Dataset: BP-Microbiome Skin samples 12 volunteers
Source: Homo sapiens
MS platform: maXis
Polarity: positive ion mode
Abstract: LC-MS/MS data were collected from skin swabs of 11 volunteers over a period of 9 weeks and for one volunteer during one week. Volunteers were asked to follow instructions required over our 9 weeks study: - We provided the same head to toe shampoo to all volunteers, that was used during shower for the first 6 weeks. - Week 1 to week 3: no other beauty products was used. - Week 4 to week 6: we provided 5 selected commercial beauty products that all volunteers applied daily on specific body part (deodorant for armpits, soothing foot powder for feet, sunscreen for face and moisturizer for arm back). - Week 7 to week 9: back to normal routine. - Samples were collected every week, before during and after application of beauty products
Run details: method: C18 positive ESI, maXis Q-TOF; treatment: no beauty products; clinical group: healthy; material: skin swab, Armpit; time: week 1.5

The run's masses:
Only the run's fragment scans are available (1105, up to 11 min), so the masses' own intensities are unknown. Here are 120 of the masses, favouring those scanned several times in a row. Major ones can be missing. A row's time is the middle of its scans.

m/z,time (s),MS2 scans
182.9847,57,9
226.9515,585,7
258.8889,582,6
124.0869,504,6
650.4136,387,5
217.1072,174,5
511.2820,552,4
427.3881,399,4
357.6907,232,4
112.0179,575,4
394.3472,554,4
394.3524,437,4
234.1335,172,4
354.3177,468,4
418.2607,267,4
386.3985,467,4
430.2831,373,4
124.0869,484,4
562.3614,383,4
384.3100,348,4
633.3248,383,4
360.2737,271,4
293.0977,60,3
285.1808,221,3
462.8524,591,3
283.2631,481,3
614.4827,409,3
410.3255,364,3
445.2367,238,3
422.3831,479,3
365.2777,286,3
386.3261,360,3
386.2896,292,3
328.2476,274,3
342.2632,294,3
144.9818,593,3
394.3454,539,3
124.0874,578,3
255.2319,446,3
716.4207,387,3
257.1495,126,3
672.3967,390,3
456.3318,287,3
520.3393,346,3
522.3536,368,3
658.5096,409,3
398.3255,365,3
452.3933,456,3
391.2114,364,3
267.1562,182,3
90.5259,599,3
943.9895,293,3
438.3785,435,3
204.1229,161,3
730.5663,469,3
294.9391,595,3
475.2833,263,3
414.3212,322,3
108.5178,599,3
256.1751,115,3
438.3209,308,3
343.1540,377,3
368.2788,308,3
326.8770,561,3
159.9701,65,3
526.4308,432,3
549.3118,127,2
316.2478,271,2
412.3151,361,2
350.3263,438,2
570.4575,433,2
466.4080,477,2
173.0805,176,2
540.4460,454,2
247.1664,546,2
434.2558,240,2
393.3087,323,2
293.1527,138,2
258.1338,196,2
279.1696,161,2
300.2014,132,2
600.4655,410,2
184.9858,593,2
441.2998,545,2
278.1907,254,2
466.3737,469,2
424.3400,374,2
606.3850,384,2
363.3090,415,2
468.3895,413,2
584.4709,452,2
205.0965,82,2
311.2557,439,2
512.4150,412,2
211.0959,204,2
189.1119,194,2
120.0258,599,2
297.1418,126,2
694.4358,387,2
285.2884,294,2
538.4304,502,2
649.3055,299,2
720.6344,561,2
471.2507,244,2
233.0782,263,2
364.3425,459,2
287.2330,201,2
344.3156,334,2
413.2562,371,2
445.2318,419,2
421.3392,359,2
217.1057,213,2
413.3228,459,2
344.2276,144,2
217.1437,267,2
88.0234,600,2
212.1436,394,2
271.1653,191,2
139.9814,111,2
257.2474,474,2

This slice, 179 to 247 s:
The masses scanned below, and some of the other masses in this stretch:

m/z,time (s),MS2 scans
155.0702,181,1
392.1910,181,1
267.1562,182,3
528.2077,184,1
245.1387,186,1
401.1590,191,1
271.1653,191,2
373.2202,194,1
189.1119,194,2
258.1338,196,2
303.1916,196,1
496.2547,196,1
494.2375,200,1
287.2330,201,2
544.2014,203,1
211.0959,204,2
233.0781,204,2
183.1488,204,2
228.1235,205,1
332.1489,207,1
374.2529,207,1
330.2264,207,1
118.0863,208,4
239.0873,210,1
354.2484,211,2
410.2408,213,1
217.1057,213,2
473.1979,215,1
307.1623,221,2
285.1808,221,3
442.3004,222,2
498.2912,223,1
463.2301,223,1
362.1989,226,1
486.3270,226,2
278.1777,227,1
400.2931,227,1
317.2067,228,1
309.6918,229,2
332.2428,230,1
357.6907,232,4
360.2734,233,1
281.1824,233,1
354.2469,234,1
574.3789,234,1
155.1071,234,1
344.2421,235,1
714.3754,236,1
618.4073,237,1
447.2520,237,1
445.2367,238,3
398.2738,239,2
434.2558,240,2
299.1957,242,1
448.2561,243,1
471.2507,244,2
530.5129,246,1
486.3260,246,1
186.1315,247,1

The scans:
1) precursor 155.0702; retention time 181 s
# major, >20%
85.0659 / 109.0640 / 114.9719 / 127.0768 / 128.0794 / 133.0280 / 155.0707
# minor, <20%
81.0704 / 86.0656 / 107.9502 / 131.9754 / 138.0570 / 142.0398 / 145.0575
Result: The ion is C8H11O3+. This scan alone may not settle the call.

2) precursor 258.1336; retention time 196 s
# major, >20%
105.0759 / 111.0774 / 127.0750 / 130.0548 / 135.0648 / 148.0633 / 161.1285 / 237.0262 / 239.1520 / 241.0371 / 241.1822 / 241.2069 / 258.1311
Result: Best ion formula, uncertain: C12H20NO5+. This scan alone may not settle the call. Some main peaks are unassigned, so the spectrum may be mixed.

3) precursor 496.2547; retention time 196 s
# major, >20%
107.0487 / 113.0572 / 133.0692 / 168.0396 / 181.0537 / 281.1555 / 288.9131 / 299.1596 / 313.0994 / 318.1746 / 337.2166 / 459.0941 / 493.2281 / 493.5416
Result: Best ion formula, uncertain: C25H38NO9+.

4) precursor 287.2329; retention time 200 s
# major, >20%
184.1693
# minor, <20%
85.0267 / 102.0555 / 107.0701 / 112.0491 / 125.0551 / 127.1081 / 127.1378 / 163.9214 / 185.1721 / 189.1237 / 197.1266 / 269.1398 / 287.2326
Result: [M+H]+ of C15H30N2O3, probably carboxymethyl-dimethyl-[3-(octanoylamino)propyl]azanium, CCCCCCCC(=O)NCCC[N+](C)(C)CC(=O)[O-]. This scan alone may not settle the call. Estimated probability 0.72.
Peaks:
- 287.2326: C15H31N2O3+ (precursor)
- 184.1693: C11H22NO+ (*CCCNC(=O)CCCCCCC)
Ranked candidates for C15H30N2O3 [M+H]+:
- carboxymethyl-dimethyl-[3-(octanoylamino)propyl]azanium, CCCCCCCC(=O)NCCC[N+](C)(C)CC(=O)[O-], p=72%
- not listed, p=28%

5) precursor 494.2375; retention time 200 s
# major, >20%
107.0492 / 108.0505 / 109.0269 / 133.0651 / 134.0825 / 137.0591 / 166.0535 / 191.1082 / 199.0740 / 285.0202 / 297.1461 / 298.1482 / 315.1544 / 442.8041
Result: Best ion formula, uncertain: C25H36NO9+. Estimated probability 0.83.
Peaks:
- 298.1482: C11H24NO8+
- 297.1461: C19H21O3+
- 199.0740: C13H11O2+
- 191.1082: C12H15O2+
- 137.0591: C8H9O2+
- 133.0651: C9H9O+
- 109.0269: C6H5O2+
- 107.0492: C7H7O+

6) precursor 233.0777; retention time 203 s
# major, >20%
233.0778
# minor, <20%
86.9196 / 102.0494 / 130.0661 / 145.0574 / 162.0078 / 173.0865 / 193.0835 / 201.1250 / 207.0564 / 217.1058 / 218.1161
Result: Best ion formula, uncertain: C11H14NaO4+. This ion alone may not settle the call.

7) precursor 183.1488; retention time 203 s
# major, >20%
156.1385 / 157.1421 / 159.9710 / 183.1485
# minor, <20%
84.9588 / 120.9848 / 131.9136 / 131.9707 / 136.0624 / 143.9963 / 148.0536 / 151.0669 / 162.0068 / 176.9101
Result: The ion is C10H19N2O+. This scan alone may not settle the call. Some main peaks are unassigned, so the spectrum may be mixed.

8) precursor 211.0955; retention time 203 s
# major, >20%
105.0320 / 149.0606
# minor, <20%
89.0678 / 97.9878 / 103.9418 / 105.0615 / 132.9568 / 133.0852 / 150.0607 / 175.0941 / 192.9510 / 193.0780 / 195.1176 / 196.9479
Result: [M+H]+ of C11H14O4; best candidate, uncertain: 2-(2-Hydroxyethoxy)ethyl benzoate, O=C(OCCOCCO)c1ccccc1. This scan alone may not settle the call. Estimated probability 0.57.
Peaks:
- 149.0606: C9H9O2+ loss of C2H6O2
- 105.0320: C7H5O+
Ranked candidates for C11H14O4 [M+H]+:
- 2-(2-Hydroxyethoxy)ethyl benzoate, O=C(OCCOCCO)c1ccccc1, p=57%
- not listed, p=43%

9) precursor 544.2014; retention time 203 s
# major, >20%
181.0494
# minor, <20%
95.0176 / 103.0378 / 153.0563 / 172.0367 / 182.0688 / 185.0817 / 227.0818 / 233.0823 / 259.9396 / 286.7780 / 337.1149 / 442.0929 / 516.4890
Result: Best ion formula, uncertain: C24H34NO13+. Estimated probability 0.60.
Peaks:
- 233.0823: C13H13O4+
- 185.0817: C9H13O4+
- 181.0494: C9H9O4+
- 103.0378: C4H7O3+

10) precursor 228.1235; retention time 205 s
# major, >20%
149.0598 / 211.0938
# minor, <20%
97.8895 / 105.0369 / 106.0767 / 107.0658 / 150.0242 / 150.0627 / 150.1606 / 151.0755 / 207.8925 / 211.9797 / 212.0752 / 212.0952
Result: Elutes with scan 8, and together they fit one molecule, C11H14O4, as [M+H]+ there and [M+NH4]+ here. That would make the ion C11H18NO4+.

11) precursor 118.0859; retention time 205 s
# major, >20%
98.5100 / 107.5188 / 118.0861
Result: Best ion formula, uncertain: C5H12NO2+. This scan alone may not settle the call.

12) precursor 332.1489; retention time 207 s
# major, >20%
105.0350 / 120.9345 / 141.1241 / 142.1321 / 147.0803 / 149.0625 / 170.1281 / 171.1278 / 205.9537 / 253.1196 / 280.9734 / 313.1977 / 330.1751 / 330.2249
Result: Best ion formula, uncertain: C18H22NO5+. This scan alone may not settle the call. Some main peaks are unassigned, so the spectrum may be mixed.

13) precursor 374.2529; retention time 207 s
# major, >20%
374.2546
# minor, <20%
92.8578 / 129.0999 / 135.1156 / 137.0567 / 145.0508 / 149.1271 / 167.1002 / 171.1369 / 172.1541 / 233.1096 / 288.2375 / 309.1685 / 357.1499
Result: By mass alone: 172.1541 C7H18N5+, 149.1271 C6H17N2O2+.

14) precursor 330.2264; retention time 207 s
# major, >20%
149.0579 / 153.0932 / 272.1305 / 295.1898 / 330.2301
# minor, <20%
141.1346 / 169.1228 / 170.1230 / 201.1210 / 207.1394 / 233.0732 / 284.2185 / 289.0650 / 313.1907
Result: Best ion formula, uncertain: C17H32NO5+. This scan alone may not settle the call. Some main peaks are unassigned, so the spectrum may be mixed.

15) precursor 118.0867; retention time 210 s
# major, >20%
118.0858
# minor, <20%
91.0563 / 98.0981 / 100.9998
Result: Best ion formula, uncertain: C5H12NO2+.

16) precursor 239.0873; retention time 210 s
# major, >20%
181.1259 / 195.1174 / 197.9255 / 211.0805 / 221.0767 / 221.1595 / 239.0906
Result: Best ion formula, uncertain: C10H16NaO5+. This ion alone may not settle the call.

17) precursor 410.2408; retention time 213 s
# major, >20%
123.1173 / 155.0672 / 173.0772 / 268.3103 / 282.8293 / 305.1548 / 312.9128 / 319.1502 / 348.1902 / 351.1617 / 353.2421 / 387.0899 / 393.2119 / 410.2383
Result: Neutral losses: NH3 to 393.2119. By mass alone: 123.1173 C9H15+.

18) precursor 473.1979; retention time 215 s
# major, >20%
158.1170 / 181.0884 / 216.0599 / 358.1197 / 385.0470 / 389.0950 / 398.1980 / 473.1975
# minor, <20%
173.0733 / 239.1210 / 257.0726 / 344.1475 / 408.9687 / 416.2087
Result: Best ion formula, uncertain: C20H34NaO11+. This ion alone may not settle the call. Some main peaks are unassigned, so the spectrum may be mixed.

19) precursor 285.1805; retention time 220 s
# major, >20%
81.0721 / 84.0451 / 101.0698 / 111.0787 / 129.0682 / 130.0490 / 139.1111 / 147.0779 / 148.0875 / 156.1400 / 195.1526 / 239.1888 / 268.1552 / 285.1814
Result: Likely formula C14H24N2O4 ([M+H]+, ion C14H25N2O4+).

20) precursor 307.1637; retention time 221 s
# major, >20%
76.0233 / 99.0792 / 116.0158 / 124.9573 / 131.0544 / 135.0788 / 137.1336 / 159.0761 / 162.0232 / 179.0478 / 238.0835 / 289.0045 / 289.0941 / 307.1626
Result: Appears at about the same time as scan 19, and the two masses fit one molecule, C14H24N2O4, as [M+H]+ there and [M+Na]+ here. That would make the ion C14H24N2NaO4+.

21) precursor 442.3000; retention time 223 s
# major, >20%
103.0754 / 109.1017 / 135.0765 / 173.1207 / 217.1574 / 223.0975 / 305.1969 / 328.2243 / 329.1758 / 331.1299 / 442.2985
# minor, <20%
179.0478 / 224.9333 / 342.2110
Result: Best ion formula, uncertain: C20H44NO9+. The call may need more than this one scan.

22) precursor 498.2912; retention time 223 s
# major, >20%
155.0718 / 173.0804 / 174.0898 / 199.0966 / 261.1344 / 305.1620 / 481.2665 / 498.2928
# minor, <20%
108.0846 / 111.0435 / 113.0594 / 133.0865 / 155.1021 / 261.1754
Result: Best ion formula, uncertain: C22H44NO11+. Estimated probability 0.58.
Peaks:
- 498.2928: C22H44NO11+ (precursor)
- 481.2665: C22H41O11+ loss of NH3
- 305.1620: C14H25O7+
- 261.1344: C12H21O6+
- 199.0966: C10H15O4+
- 174.0898: C11H12NO+
- 173.0804: C8H13O4+
- 133.0865: C6H13O3+
- 113.0594: C6H9O2+
- 111.0435: C6H7O2+

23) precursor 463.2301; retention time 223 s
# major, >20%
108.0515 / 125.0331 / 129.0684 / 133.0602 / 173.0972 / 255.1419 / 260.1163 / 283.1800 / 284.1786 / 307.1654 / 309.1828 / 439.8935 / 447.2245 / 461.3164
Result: Best ion formula, uncertain: C25H35O8+. This scan alone may not settle the call. Some main peaks are unassigned, so the spectrum may be mixed.

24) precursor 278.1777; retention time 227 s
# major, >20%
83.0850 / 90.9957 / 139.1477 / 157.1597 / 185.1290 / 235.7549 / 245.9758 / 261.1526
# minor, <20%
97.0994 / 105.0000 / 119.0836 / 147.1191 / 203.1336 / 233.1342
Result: Ranked ion formulas (unconfirmed): C13H28NO3S+, score 0.77. Top candidate: [M+H]+ of C13H27NO3S. Under C13H28NO3S+: peaks explained: 261.1526 C13H25O3S+, 157.1597 C10H21O+, 147.1191 C8H19S+, 139.1477 C10H19+, 105.0000 C3H5O2S+, 83.0850 C6H11+.

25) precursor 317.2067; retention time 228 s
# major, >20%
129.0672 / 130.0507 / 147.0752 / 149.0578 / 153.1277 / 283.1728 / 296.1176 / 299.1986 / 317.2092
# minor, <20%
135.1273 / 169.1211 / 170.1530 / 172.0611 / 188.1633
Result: Likely formula C15H28N2O5 ([M+H]+, ion C15H29N2O5+). Estimated probability 0.84.
Peaks:
- 317.2092: C15H29N2O5+ (precursor)
- 299.1986: C15H27N2O4+ loss of H2O
- 188.1633: C10H22NO2+
- 172.0611: C7H10NO4+
- 170.1530: C10H20NO+
- 169.1211: C10H17O2+
- 153.1277: C10H17O+
- 147.0752: C5H11N2O3+
- 130.0507: C5H8NO3+
- 129.0672: C5H9N2O2+
Ranked candidates for C15H28N2O5 [M+H]+:
- 3-hydroxydecanoyl glutamine, CCCCCCCC(O)CC(=O)NC(CCC(N)=O)C(=O)O (in silico), p=10%
- CCCCCCC(O)CCC(=O)NC(CCC(N)=O)C(=O)O (in silico), p=3%
- not listed, p=87%

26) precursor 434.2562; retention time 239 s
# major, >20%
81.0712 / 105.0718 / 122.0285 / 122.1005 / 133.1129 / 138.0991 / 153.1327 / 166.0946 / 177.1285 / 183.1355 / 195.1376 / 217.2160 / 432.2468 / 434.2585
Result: By mass alone: 81.0712 C6H9+.

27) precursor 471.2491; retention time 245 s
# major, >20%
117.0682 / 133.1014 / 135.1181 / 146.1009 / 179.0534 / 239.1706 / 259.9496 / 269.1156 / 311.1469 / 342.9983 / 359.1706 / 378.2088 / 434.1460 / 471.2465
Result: By mass alone: 135.1181 C10H15+, 133.1014 C10H13+.

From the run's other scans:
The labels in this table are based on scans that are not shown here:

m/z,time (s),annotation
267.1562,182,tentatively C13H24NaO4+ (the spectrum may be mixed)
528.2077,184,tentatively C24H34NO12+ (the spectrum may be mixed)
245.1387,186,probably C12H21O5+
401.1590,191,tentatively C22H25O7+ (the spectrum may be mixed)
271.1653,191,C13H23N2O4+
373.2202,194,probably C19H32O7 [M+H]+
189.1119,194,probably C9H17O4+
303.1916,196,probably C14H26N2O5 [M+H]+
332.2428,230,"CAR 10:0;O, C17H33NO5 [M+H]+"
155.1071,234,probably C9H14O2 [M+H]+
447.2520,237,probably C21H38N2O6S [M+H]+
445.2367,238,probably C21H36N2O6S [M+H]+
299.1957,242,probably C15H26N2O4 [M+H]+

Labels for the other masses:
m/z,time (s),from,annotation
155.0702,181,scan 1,probably C8H11O3+
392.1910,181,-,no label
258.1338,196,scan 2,tentatively C12H20NO5+ (the spectrum may be mixed)
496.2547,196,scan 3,tentatively C25H38NO9+
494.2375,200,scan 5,tentatively C25H36NO9+
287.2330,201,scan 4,"likely carboxymethyl-dimethyl-[3-(octanoylamino)propyl]azanium, C15H30N2O3 [M+H]+, usually a lab contaminant"
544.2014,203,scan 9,tentatively C24H34NO13+
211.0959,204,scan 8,"tentatively 2-(2-Hydroxyethoxy)ethyl benzoate, C11H14O4 [M+H]+, usually a lab contaminant"
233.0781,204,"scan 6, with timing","probably [M+Na]+ of the molecule that gives 211.0959 (tentatively 2-(2-Hydroxyethoxy)ethyl benzoate), usually a lab contaminant"
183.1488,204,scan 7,probably C10H19N2O+ (the spectrum may be mixed)
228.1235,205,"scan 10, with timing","probably [M+NH4]+ of the molecule that gives 211.0959 (tentatively 2-(2-Hydroxyethoxy)ethyl benzoate), usually a lab contaminant"
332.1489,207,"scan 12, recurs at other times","tentatively C18H22NO5+ (the spectrum may be mixed) (perhaps background, or a peak's tail)"
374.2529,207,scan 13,no label
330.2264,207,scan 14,tentatively C17H32NO5+ (the spectrum may be mixed)
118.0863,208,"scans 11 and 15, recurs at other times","tentatively C5H12NO2+ (perhaps background, or a peak's tail)"
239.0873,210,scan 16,tentatively C10H16NaO5+
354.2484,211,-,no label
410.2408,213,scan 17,no label
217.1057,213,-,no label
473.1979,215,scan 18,tentatively C20H34NaO11+ (the spectrum may be mixed)
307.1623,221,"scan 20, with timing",probably [M+Na]+ of the molecule that gives 285.1808 (C14H24N2O4)
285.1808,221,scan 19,probably C14H24N2O4 [M+H]+
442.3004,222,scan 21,tentatively C20H44NO9+
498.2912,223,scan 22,tentatively C22H44NO11+
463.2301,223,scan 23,tentatively C25H35O8+ (the spectrum may be mixed)
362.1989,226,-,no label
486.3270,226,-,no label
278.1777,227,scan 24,no label
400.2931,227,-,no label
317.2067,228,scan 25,probably C15H28N2O5 [M+H]+
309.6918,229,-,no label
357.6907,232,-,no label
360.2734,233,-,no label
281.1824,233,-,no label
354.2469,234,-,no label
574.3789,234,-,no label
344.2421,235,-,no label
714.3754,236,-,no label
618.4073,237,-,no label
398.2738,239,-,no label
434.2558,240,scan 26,no label
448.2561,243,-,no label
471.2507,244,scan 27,no label
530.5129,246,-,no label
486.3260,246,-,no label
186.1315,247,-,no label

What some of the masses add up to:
- At 204 s, 3 masses probably come from one molecule, tentatively 2-(2-Hydroxyethoxy)ethyl benzoate (C11H14O4), usually a lab contaminant: 211.0959 [M+H]+, 233.0781 [M+Na]+ and 228.1235 [M+NH4]+.
- At 221 s, 2 masses probably come from one molecule, C14H24N2O4: 285.1808 [M+H]+ and 307.1623 [M+Na]+.